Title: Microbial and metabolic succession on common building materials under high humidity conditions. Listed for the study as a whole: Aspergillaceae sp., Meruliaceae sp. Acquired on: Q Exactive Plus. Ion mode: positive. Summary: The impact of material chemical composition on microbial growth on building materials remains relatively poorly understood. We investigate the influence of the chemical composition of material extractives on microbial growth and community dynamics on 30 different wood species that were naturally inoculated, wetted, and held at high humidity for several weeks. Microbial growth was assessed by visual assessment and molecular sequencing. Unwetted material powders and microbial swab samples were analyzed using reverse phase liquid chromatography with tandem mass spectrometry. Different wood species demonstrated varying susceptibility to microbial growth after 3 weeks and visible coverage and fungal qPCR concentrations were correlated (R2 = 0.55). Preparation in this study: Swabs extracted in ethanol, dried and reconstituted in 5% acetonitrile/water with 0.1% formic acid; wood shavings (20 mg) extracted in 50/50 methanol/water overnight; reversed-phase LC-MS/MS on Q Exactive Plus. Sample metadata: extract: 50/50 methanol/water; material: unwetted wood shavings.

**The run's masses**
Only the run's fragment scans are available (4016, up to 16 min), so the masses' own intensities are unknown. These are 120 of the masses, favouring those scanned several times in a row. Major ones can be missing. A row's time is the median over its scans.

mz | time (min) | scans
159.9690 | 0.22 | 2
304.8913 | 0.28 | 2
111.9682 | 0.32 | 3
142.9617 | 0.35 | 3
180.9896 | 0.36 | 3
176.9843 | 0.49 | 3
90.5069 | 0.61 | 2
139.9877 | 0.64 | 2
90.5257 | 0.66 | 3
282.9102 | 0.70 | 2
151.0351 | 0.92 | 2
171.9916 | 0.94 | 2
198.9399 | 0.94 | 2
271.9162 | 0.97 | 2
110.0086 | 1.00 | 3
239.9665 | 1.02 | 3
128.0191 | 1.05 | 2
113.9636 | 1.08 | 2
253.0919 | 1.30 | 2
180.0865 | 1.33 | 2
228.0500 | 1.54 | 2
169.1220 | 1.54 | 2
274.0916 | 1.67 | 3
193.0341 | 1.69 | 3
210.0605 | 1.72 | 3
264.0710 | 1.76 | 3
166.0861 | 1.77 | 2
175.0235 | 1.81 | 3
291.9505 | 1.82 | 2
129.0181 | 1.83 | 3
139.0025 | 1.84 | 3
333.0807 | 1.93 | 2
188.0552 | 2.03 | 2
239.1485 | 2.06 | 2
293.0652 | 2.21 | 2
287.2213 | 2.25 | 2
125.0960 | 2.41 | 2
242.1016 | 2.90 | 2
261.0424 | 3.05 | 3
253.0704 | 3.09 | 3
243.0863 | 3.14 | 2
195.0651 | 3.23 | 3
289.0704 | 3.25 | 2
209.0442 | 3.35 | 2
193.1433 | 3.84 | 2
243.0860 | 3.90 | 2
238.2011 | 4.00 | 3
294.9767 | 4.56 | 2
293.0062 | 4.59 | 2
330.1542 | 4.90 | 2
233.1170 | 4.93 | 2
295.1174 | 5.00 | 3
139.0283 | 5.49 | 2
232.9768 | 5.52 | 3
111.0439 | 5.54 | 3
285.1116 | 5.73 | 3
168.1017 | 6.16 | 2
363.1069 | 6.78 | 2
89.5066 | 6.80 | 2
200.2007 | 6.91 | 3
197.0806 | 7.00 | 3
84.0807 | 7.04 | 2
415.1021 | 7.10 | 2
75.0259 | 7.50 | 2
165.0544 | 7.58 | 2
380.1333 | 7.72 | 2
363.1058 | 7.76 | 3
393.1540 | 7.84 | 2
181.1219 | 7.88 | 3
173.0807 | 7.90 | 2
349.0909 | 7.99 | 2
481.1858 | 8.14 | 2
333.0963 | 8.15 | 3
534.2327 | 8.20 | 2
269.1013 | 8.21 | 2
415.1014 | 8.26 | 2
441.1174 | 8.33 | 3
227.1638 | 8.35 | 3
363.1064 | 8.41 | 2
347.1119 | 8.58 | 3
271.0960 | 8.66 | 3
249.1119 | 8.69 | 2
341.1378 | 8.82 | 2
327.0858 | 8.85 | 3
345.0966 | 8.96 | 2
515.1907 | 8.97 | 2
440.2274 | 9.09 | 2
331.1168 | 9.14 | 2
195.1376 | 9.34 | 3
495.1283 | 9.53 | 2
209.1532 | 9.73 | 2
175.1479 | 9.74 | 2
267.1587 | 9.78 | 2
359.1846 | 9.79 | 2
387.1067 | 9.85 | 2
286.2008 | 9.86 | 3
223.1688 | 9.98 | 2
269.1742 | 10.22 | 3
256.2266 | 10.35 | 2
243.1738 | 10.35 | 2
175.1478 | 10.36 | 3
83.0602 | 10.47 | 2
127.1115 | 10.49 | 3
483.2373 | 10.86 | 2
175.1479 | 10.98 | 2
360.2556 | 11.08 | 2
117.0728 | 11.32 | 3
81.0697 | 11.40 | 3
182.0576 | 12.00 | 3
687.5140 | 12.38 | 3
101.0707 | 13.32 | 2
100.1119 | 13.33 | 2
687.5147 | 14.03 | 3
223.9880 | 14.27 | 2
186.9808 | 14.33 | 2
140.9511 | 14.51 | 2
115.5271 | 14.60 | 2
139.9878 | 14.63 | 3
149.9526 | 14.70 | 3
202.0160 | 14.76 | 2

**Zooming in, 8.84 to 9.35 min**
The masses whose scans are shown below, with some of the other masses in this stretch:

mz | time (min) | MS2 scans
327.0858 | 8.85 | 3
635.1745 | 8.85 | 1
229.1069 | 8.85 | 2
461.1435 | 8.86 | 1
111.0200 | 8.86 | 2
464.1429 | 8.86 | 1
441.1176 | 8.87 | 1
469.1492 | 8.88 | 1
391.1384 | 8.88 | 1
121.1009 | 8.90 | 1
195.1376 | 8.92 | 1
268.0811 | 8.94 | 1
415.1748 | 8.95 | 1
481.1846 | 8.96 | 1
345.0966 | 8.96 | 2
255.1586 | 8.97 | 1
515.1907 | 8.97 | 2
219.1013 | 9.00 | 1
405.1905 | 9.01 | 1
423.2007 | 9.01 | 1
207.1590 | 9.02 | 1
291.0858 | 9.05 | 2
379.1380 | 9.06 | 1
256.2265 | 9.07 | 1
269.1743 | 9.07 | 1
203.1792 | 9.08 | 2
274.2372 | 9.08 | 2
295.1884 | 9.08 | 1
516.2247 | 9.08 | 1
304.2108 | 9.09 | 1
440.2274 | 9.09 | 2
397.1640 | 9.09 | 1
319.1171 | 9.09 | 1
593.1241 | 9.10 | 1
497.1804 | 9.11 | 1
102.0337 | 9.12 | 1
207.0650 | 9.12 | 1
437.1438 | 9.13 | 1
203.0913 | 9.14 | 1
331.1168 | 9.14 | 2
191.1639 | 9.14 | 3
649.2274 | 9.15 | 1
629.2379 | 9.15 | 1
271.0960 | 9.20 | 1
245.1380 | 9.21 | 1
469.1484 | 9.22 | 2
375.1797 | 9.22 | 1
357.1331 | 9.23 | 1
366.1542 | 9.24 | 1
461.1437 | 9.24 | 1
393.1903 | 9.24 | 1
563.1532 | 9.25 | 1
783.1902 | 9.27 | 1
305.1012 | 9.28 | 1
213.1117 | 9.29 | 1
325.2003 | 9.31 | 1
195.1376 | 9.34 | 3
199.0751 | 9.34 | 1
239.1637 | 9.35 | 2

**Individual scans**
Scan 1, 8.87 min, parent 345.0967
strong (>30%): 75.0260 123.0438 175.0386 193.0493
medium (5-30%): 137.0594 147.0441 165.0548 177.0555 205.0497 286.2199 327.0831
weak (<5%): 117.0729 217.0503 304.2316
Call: C18H17O7+; most likely C18H16O7 as [M+H]+. No structure assigned. (p = 0.83).
Peaks:
  123.0438 C7H7O2+
  137.0594 C8H9O2+
  147.0441 C9H7O2+ loss of C9H10O5
  165.0548 C9H9O3+ loss of C9H8O4
  175.0386 C10H7O3+ loss of C8H10O4
  193.0493 C10H9O4+ loss of C8H8O3
  205.0497 C11H9O4+ loss of C7H8O3

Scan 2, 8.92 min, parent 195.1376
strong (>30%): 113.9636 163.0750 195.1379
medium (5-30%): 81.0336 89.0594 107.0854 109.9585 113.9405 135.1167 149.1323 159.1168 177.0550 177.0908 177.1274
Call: C12H19O2+; most likely C12H18O2 as [M+H]+. No structure assigned. Some main peaks are unassigned, so the spectrum may be mixed.

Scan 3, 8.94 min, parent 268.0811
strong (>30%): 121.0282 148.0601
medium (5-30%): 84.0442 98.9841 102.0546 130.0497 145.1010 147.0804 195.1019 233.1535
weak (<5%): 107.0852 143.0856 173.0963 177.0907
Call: C12H14NO6+; most likely C12H13NO6 as [M+H]+. No structure assigned. (p = 0.95). Likely class: Carboxylic acids and derivatives.
Chance of each structure for C12H13NO6 [M+H]+:
  2-[(2-hydroxybenzoyl)amino]pentanedioic acid, O=C(O)CCC(NC(=O)c1ccccc1O)C(=O)O: 28%
  2-[(4-hydroxybenzoyl)amino]pentanedioic acid, O=C(O)CCC(NC(=O)c1ccc(O)cc1)C(=O)O: 7%
  not listed: 65%
Peaks:
  84.0442 C4H6NO+ loss of C8H8O5
  102.0546 C4H8NO2+ loss of C8H6O4
  121.0282 C7H5O2+ loss of C5H9NO4
  130.0497 C5H8NO3+ loss of C7H6O3
  147.0804 C10H11O+ loss of C2H3NO5
  148.0601 C5H10NO4+ loss of C7H4O2
  177.0907 C11H13O2+ loss of CHNO4

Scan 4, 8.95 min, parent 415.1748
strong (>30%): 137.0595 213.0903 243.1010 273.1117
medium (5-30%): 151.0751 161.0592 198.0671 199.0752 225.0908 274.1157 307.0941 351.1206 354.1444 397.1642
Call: Composition C23H27O7+; not identified further. (p = 0.99).
Peaks:
  137.0595 C8H9O2+
  151.0751 C9H11O2+
  161.0592 C10H9O2+
  199.0752 C13H11O2+
  213.0903 C14H13O2+
  225.0908 C15H13O2+ loss of C8H14O5
  243.1010 C15H15O3+ loss of C8H12O4
  273.1117 C16H17O4+ loss of C7H10O3
  354.1444 C21H22O5+•
  397.1642 C23H25O6+ loss of H2O

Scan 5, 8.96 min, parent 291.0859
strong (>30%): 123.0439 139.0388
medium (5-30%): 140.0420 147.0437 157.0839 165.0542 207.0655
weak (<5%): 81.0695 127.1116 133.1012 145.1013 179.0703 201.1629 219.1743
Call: Formula C15H14O6, ion [M+H]+. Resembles epicatechin (C1(c2ccc(O)c(O)c2)Oc2cc(O)cc(O)c2CC1O) but not peak for peak; possibly an isomer. The isomer 3`,4,4`,5,7-Pentahydroxyflavan (Oc1cc(O)c2c(c1)OC(c1ccc(O)c(O)c1)CC2O) fits about as well. (Phenylpropanoids and polyketides > Flavonoids).
Peaks:
  123.0439 C7H7O2+ loss of C8H8O4
  139.0388 C7H7O3+ loss of C8H8O3
  147.0437 C9H7O2+ loss of C6H8O4
  165.0542 C9H9O3+ loss of C6H6O3
  179.0703 C10H11O3+ loss of C5H4O3
  207.0655 C11H11O4+ loss of C4H4O2

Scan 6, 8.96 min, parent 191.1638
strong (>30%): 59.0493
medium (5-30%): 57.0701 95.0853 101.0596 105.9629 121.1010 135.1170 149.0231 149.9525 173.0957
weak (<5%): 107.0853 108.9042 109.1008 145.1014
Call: C10H23O3+; most likely C10H22O3 as [M+H]+. No structure assigned. (p = 0.91). Likely class: Organooxygen compounds.
Chance of each structure for C10H22O3 [M+H]+:
  1-(1-butoxypropan-2-yloxy)propan-2-ol, CCCCOCC(C)OCC(C)O: 17%
  3-(3-butoxypropoxy)propan-1-ol, CCCCOCCCOCCCO (in silico): 3%
  not listed: 80%
Peaks:
  57.0701 C4H9+ loss of C6H14O3
  59.0493 C3H7O+ loss of C7H16O2
  95.0853 C7H11+
  101.0596 C5H9O2+
  107.0853 C8H11+
  109.1008 C8H13+
  121.1010 C9H13+

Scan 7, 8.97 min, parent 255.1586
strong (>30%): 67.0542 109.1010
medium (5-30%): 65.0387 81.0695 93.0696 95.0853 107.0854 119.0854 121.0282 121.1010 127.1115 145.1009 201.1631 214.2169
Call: C14H23O4+; most likely C14H22O4 as [M+H]+. No structure assigned. (p = 0.80).
Peaks:
  65.0387 C5H5+ loss of C9H18O4
  67.0542 C5H7+ loss of C9H16O4
  81.0695 C6H9+ loss of C8H14O4
  93.0696 C7H9+ loss of C7H14O4
  95.0853 C7H11+ loss of C7H12O4
  107.0854 C8H11+ loss of C6H12O4
  109.1010 C8H13+ loss of C6H10O4
  119.0854 C9H11+ loss of C5H12O4
  121.0282 C7H5O2+
  121.1010 C9H13+ loss of C5H10O4
  127.1115 C8H15O+ loss of C6H8O3
  145.1009 C11H13+

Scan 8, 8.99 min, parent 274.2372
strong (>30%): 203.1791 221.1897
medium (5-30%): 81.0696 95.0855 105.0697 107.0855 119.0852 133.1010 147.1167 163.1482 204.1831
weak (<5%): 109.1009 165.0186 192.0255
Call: C15H32NO3+; most likely C15H28O3 as [M+NH4]+. No structure assigned. (p = 0.92). Likely class: Prenol lipids.
Peaks:
  81.0696 C6H9+
  95.0855 C7H11+
  105.0697 C8H9+
  107.0855 C8H11+
  119.0852 C9H11+
  133.1010 C10H13+
  147.1167 C11H15+
  163.1482 C12H19+
  203.1791 C15H23+
  221.1897 C15H25O+ loss of 2 H2O + NH3

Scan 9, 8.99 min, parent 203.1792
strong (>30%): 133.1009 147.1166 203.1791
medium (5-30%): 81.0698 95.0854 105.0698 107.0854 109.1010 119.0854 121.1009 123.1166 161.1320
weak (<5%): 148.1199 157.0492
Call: Composition C15H23+; not identified further. (p = 1.00).
Peaks:
  81.0698 C6H9+ loss of C9H14
  95.0854 C7H11+ loss of C8H12
  105.0698 C8H9+ loss of C7H14
  107.0854 C8H11+ loss of C7H12
  109.1010 C8H13+ loss of C7H10
  119.0854 C9H11+ loss of C6H12
  121.1009 C9H13+ loss of C6H10
  123.1166 C9H15+ loss of C6H8
  133.1009 C10H13+ loss of C5H10
  147.1166 C11H15+ loss of C4H8
  161.1320 C12H17+ loss of C3H6
  203.1791 C15H23+ precursor

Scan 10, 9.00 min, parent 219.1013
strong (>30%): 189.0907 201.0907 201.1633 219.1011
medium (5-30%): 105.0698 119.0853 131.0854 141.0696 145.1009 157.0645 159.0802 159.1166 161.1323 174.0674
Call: Composition C13H15O3+; not identified further. (p = 1.00).
Peaks:
  105.0698 C8H9+ loss of C5H6O3
  119.0853 C9H11+ loss of C4H4O3
  131.0854 C10H11+ loss of C3H4O3
  141.0696 C11H9+ loss of C2H6O3
  145.1009 C11H13+ loss of C2H2O3
  157.0645 C11H9O+ loss of C2H6O2
  159.0802 C11H11O+ loss of C2H4O2
  174.0674 C11H10O2+•
  189.0907 C12H13O2+ loss of CH2O
  201.0907 C13H13O2+ loss of H2O
  219.1011 C13H15O3+ precursor

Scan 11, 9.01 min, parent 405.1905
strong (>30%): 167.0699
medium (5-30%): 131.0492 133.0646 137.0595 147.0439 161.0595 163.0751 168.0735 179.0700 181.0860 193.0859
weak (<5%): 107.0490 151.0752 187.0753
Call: Composition C22H29O7+; not identified further. (p = 1.00).
Peaks:
  131.0492 C9H7O+
  133.0646 C9H9O+
  137.0595 C8H9O2+
  147.0439 C9H7O2+
  161.0595 C10H9O2+
  163.0751 C10H11O2+
  167.0699 C9H11O3+
  179.0700 C10H11O3+
  181.0860 C10H13O3+
  193.0859 C11H13O3+

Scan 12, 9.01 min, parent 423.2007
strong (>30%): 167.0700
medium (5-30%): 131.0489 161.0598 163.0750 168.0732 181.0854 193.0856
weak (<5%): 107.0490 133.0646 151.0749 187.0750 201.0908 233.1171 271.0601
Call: Tentatively 5,5'-Dimethoxysecoisolariciresinol, COc1cc(CC(CO)C(CO)Cc2cc(OC)c(O)c(OC)c2)cc(OC)c1O (C22H30O8, [M+H]+). (p = 0.56). Likely class: Dibenzylbutane lignans.
Chance of each structure for C22H30O8 [M+H]+:
  5,5'-Dimethoxysecoisolariciresinol, COc1cc(CC(CO)C(CO)Cc2cc(OC)c(O)c(OC)c2)cc(OC)c1O: 56%
  COc1cc(CC(O)C(O)CC(O)CCc2cc(OC)c(O)c(OC)c2)ccc1O: 4%
  not listed: 40%
Peaks:
  131.0489 C9H7O+
  151.0749 C9H11O2+
  161.0598 C10H9O2+
  163.0750 C10H11O2+
  167.0700 C9H11O3+
  181.0854 C10H13O3+
  187.0750 C12H11O2+
  193.0856 C11H13O3+
  201.0908 C13H13O2+
  233.1171 C14H17O3+ loss of C8H14O5

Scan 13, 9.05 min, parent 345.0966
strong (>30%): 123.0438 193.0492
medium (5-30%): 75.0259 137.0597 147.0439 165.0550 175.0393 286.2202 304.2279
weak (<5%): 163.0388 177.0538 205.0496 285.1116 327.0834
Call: C18H17O7+; most likely C18H16O7 as [M+H]+. No structure assigned. (p = 0.84).
Peaks:
  123.0438 C7H7O2+
  137.0597 C8H9O2+
  147.0439 C9H7O2+ loss of C9H10O5
  165.0550 C9H9O3+ loss of C9H8O4
  175.0393 C10H7O3+ loss of C8H10O4
  193.0492 C10H9O4+ loss of C8H8O3

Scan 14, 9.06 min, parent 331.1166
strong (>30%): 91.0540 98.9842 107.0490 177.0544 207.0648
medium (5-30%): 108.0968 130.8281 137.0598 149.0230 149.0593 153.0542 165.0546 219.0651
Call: C18H19O6+; most likely C18H18O6 as [M+H]+. No structure assigned. (p = 0.89).
Peaks:
  91.0540 C7H7+
  107.0490 C7H7O+
  137.0598 C8H9O2+ loss of C10H10O4
  149.0230 C8H5O3+ loss of C10H14O3
  149.0593 C9H9O2+ loss of C9H10O4
  153.0542 C8H9O3+ loss of C10H10O3
  165.0546 C9H9O3+ loss of C9H10O3
  177.0544 C10H9O3+ loss of C8H10O3
  207.0648 C11H11O4+ loss of C7H8O2
  219.0651 C12H11O4+ loss of C6H8O2

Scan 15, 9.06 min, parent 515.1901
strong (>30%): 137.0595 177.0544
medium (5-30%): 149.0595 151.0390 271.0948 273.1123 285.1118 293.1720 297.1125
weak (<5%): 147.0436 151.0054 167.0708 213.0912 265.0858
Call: C27H31O10+; most likely C27H30O10 as [M+H]+. No structure assigned. (p = 0.92).
Chance of each structure for C27H30O10 [M+H]+:
  COc1cc(C(CO)C(=O)c2ccc(OC(CO)C(O)c3ccc(O)c(OC)c3)c(OC)c2)ccc1O: 39%
  not listed: 61%
Peaks:
  137.0595 C8H9O2+
  147.0436 C9H7O2+
  149.0595 C9H9O2+
  151.0390 C8H7O3+
  177.0544 C10H9O3+
  273.1123 C16H17O4+
  285.1118 C17H17O4+
  297.1125 C18H17O4+

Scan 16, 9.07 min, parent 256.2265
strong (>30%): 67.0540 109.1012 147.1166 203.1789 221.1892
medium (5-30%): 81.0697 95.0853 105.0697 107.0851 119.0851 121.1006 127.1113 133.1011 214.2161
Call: Composition C15H30NO2+; not identified further. (p = 1.00).
Peaks:
  67.0540 C5H7+ loss of C10H23NO2
  81.0697 C6H9+ loss of C9H21NO2
  95.0853 C7H11+ loss of C8H19NO2
  105.0697 C8H9+
  107.0851 C8H11+
  109.1012 C8H13+ loss of C7H17NO2
  119.0851 C9H11+
  121.1006 C9H13+
  127.1113 C8H15O+ loss of C7H15NO
  133.1011 C10H13+
  203.1789 C15H23+ loss of 2 H2O + NH3
  214.2161 C13H28NO+ loss of C2H2O
  221.1892 C15H25O+ loss of H2O + NH3

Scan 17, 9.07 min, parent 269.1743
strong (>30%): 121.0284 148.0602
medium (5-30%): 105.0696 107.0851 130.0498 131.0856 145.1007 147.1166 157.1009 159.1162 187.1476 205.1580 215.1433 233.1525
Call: C15H25O4+; most likely C15H24O4 as [M+H]+. No structure assigned. (p = 0.98).
Peaks:
  105.0696 C8H9+ loss of C7H16O4
  107.0851 C8H11+ loss of C7H14O4
  121.0284 C7H5O2+
  131.0856 C10H11+
  145.1007 C11H13+
  147.1166 C11H15+ loss of C4H10O4
  157.1009 C12H13+
  159.1162 C12H15+
  187.1476 C14H19+
  205.1580 C14H21O+ loss of CH2O2 + H2O
  215.1433 C15H19O+ loss of 3 H2O
  233.1525 C15H21O2+ loss of 2 H2O

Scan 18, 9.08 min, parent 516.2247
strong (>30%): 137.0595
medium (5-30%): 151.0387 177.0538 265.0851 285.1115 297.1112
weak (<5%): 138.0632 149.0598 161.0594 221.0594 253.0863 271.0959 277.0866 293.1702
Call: C27H34NO9+; most likely C27H30O9 as [M+NH4]+. No structure assigned. (p = 0.94).
Chance of each structure for C27H30O9 [M+NH4]+:
  COc1cc(C(CO)C(O)c2cc(OC)c3c(c2)C(CO)C(c2ccc(O)c(OC)c2)O3)ccc1O: 45%
  not listed: 55%
Peaks:
  137.0595 C8H9O2+
  151.0387 C8H7O3+
  177.0538 C10H9O3+
  265.0851 C17H13O3+
  285.1115 C17H17O4+
  297.1112 C18H17O4+

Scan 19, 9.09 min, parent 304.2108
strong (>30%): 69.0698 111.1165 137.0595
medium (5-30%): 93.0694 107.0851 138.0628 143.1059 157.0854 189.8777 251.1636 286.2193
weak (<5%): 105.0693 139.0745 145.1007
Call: By mass alone: 157.0854 C8H13O3+, 111.1165 C8H15+, 107.0851 C8H11+, 93.0694 C7H9+, 69.0698 C5H9+. Tentative formulas, best first: C15H30NO5+ 0.42. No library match.

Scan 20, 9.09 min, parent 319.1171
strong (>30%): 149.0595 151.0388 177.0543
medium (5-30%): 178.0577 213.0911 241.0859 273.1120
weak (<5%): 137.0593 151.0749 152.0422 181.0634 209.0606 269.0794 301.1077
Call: C17H19O6+; most likely C17H18O6 as [M+H]+. No structure assigned. (p = 1.00).
Chance of each structure for C17H18O6 [M+H]+:
  COc1cc(C(=O)C(CO)c2ccc(O)c(OC)c2)ccc1O: 41%
  Erone, COc1cc(C(=O)C(CO)Oc2ccccc2OC)ccc1O: 18%
  COc1ccc(C(=O)C(O)Cc2ccc(O)c(OC)c2)c(O)c1: 7%
  COc1ccc(O)c(C(=O)C(CO)c2ccc(OC)c(O)c2)c1: 4%
  not listed: 30%
Peaks:
  137.0593 C8H9O2+ loss of C9H10O4
  149.0595 C9H9O2+ loss of C8H10O4
  151.0388 C8H7O3+ loss of C9H12O3
  177.0543 C10H9O3+ loss of C7H10O3
  213.0911 C14H13O2+ loss of C3H6O4
  241.0859 C15H13O3+ loss of C2H6O3
  273.1120 C16H17O4+ loss of CH2O2

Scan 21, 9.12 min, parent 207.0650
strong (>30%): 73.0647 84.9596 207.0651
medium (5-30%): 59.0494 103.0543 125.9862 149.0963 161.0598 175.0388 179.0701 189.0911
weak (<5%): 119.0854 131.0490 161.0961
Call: C11H11O4+; most likely C11H10O4 as [M+H]+. No structure assigned.

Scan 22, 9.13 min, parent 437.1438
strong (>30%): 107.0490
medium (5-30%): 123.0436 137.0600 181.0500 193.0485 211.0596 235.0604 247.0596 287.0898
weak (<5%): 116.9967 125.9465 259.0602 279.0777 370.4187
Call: C21H25O10+; most likely C21H24O10 as [M+H]+. No structure assigned. (p = 0.91). Likely class: Linear 1,3-diarylpropanoids.
Chance of each structure for C21H24O10 [M+H]+:
  Nothofagin, O=C(CCc1ccc(O)cc1)c1c(O)cc(O)c(C2OC(CO)C(O)C(O)C2O)c1O: 19%
  not listed: 81%
Peaks:
  107.0490 C7H7O+
  123.0436 C7H7O2+
  137.0600 C8H9O2+
  181.0500 C9H9O4+
  193.0485 C10H9O4+
  211.0596 C10H11O5+
  235.0604 C12H11O5+
  247.0596 C13H11O5+ loss of C8H14O5
  259.0602 C14H11O5+ loss of C7H14O5
  287.0898 C16H15O5+ loss of C5H10O5

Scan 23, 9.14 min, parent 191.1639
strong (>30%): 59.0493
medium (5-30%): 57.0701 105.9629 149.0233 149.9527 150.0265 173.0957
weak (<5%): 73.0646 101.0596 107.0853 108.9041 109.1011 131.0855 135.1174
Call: C10H23O3+; most likely C10H22O3 as [M+H]+. No structure assigned. (p = 0.91). Likely class: Organooxygen compounds.
Chance of each structure for C10H22O3 [M+H]+:
  1-(1-butoxypropan-2-yloxy)propan-2-ol, CCCCOCC(C)OCC(C)O: 20%
  2-(2-butoxypropoxy)propan-1-ol, CCCCOC(C)COC(C)CO: 4%
  not listed: 76%
Peaks:
  57.0701 C4H9+ loss of C6H14O3
  59.0493 C3H7O+ loss of C7H16O2

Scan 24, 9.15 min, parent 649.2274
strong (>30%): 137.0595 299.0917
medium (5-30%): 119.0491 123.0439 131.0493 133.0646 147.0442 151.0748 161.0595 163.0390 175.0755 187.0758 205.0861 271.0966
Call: Tentative formulas, best first: C35H37O12+ 0.76. If right, neutral C35H36O12, [M+H]+. If C35H37O12+: assigned ions: 299.0917 C17H15O5+, 271.0966 C16H15O4+, 205.0861 C12H13O3+, 187.0758 C12H11O2+, 175.0755 C11H11O2+, 163.0390 C9H7O3+, 161.0595 C10H9O2+, 151.0748 C9H11O2+, 147.0442 C9H7O2+, 137.0595 C8H9O2+, 133.0646 C9H9O+, 131.0493 C9H7O+, 123.0439 C7H7O2+, 119.0491 C8H7O+. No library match.

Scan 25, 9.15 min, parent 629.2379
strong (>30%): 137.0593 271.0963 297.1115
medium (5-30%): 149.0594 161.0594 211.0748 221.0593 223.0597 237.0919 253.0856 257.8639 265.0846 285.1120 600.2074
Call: Tentative composition C36H37O10+. (p = 0.53).
Peaks:
  137.0593 C8H9O2+
  149.0594 C9H9O2+
  161.0594 C10H9O2+
  211.0748 C14H11O2+
  221.0593 C15H9O2+
  223.0597 C11H11O5+
  253.0856 C16H13O3+
  265.0846 C17H13O3+
  271.0963 C16H15O4+
  285.1120 C17H17O4+
  297.1115 C18H17O4+

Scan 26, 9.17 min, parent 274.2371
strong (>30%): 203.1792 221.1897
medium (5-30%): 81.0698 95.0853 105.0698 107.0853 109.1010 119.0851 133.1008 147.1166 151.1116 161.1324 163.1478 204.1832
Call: C15H32NO3+; most likely C15H28O3 as [M+NH4]+. No structure assigned. (p = 0.92). Likely class: Prenol lipids.
Peaks:
  81.0698 C6H9+
  95.0853 C7H11+
  105.0698 C8H9+
  107.0853 C8H11+
  109.1010 C8H13+
  119.0851 C9H11+
  133.1008 C10H13+
  147.1166 C11H15+
  161.1324 C12H17+
  163.1478 C12H19+
  203.1792 C15H23+
  221.1897 C15H25O+ loss of 2 H2O + NH3

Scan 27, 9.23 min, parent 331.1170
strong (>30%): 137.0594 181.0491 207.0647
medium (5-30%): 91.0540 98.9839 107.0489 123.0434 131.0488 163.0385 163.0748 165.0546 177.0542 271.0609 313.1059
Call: C18H19O6+; most likely C18H18O6 as [M+H]+. No structure assigned. (p = 0.90).
Peaks:
  91.0540 C7H7+
  107.0489 C7H7O+
  123.0434 C7H7O2+
  131.0488 C9H7O+
  137.0594 C8H9O2+ loss of C10H10O4
  163.0385 C9H7O3+ loss of C9H12O3
  163.0748 C10H11O2+ loss of C8H8O4
  165.0546 C9H9O3+ loss of C9H10O3
  177.0542 C10H9O3+ loss of C8H10O3
  181.0491 C9H9O4+ loss of C9H10O2
  207.0647 C11H11O4+ loss of C7H8O2
  313.1059 C18H17O5+ loss of H2O

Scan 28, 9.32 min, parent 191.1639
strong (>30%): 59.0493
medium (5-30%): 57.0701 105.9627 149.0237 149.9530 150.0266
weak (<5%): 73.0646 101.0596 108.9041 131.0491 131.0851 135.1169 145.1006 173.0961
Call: C10H23O3+; most likely C10H22O3 as [M+H]+. No structure assigned. (p = 0.90). Likely class: Organooxygen compounds.
Chance of each structure for C10H22O3 [M+H]+:
  1-(1-butoxypropan-2-yloxy)propan-2-ol, CCCCOCC(C)OCC(C)O: 20%
  2-(2-butoxypropoxy)propan-1-ol, CCCCOC(C)COC(C)CO: 4%
  not listed: 76%
Peaks:
  57.0701 C4H9+ loss of C6H14O3
  59.0493 C3H7O+ loss of C7H16O2

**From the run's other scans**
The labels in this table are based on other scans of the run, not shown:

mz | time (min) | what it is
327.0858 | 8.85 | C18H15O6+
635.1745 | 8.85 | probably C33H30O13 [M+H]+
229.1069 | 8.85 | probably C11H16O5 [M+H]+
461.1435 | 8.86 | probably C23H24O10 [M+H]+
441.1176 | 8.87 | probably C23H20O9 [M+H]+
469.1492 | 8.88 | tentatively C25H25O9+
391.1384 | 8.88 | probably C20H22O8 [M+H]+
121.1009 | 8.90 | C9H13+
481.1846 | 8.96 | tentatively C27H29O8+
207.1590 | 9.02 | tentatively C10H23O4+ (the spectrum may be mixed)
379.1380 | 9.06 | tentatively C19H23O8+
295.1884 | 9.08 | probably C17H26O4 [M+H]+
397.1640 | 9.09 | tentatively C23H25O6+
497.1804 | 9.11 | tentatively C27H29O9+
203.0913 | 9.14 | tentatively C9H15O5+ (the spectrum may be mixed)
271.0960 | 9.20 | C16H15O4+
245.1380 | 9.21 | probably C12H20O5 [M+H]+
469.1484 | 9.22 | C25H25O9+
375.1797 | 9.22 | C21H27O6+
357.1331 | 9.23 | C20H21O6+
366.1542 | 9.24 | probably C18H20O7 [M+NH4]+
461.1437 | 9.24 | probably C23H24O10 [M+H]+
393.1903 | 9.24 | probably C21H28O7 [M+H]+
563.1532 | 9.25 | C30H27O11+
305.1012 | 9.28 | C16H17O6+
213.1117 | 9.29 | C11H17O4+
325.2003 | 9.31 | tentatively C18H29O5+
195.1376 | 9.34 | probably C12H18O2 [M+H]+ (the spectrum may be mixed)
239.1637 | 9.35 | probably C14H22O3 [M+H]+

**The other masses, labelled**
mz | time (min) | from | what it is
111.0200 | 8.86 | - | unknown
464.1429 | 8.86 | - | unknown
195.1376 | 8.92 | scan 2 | probably C12H18O2 [M+H]+ (the spectrum may be mixed)
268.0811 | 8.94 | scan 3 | probably C12H13NO6 [M+H]+
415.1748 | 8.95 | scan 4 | C23H27O7+
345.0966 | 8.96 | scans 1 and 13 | probably C18H16O7 [M+H]+
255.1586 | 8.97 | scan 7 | probably C14H22O4 [M+H]+
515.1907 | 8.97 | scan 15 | probably C27H30O10 [M+H]+
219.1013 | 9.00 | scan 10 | C13H15O3+
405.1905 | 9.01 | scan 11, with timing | probably [M+H-H2O]+ of the molecule that gives 423.2007 (tentatively 5,5'-Dimethoxysecoisolariciresinol)
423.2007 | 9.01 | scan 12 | tentatively 5,5'-Dimethoxysecoisolariciresinol, C22H30O8 [M+H]+
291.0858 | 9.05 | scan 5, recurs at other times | tentatively epicatechin or an isomer, C15H14O6 [M+H]+ (perhaps background, or a peak's tail)
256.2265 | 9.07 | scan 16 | C15H30NO2+
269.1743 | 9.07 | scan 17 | probably C15H24O4 [M+H]+
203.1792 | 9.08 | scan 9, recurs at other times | C15H23+ (perhaps background, or a peak's tail)
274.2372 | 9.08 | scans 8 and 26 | probably C15H28O3 [M+NH4]+
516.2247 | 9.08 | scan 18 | probably C27H30O9 [M+NH4]+
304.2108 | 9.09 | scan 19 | unknown
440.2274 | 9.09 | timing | probably [M+NH4]+ of the molecule that gives 423.2007 (tentatively 5,5'-Dimethoxysecoisolariciresinol)
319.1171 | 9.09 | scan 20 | probably C17H18O6 [M+H]+
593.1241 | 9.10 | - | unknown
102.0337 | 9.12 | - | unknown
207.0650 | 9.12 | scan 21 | probably C11H10O4 [M+H]+
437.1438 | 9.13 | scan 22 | probably C21H24O10 [M+H]+
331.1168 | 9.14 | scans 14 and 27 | probably C18H18O6 [M+H]+
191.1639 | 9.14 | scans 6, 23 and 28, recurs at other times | probably C10H22O3 [M+H]+ (perhaps background, or a peak's tail)
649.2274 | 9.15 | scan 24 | unknown
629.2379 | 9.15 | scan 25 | tentatively C36H37O10+
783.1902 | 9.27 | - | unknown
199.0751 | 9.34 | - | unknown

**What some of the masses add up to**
- At 9.01 min, 3 masses probably come from one molecule, tentatively 5,5'-Dimethoxysecoisolariciresinol (C22H30O8): 423.2007 [M+H]+, 440.2274 [M+NH4]+ and 405.1905 [M+H-H2O]+.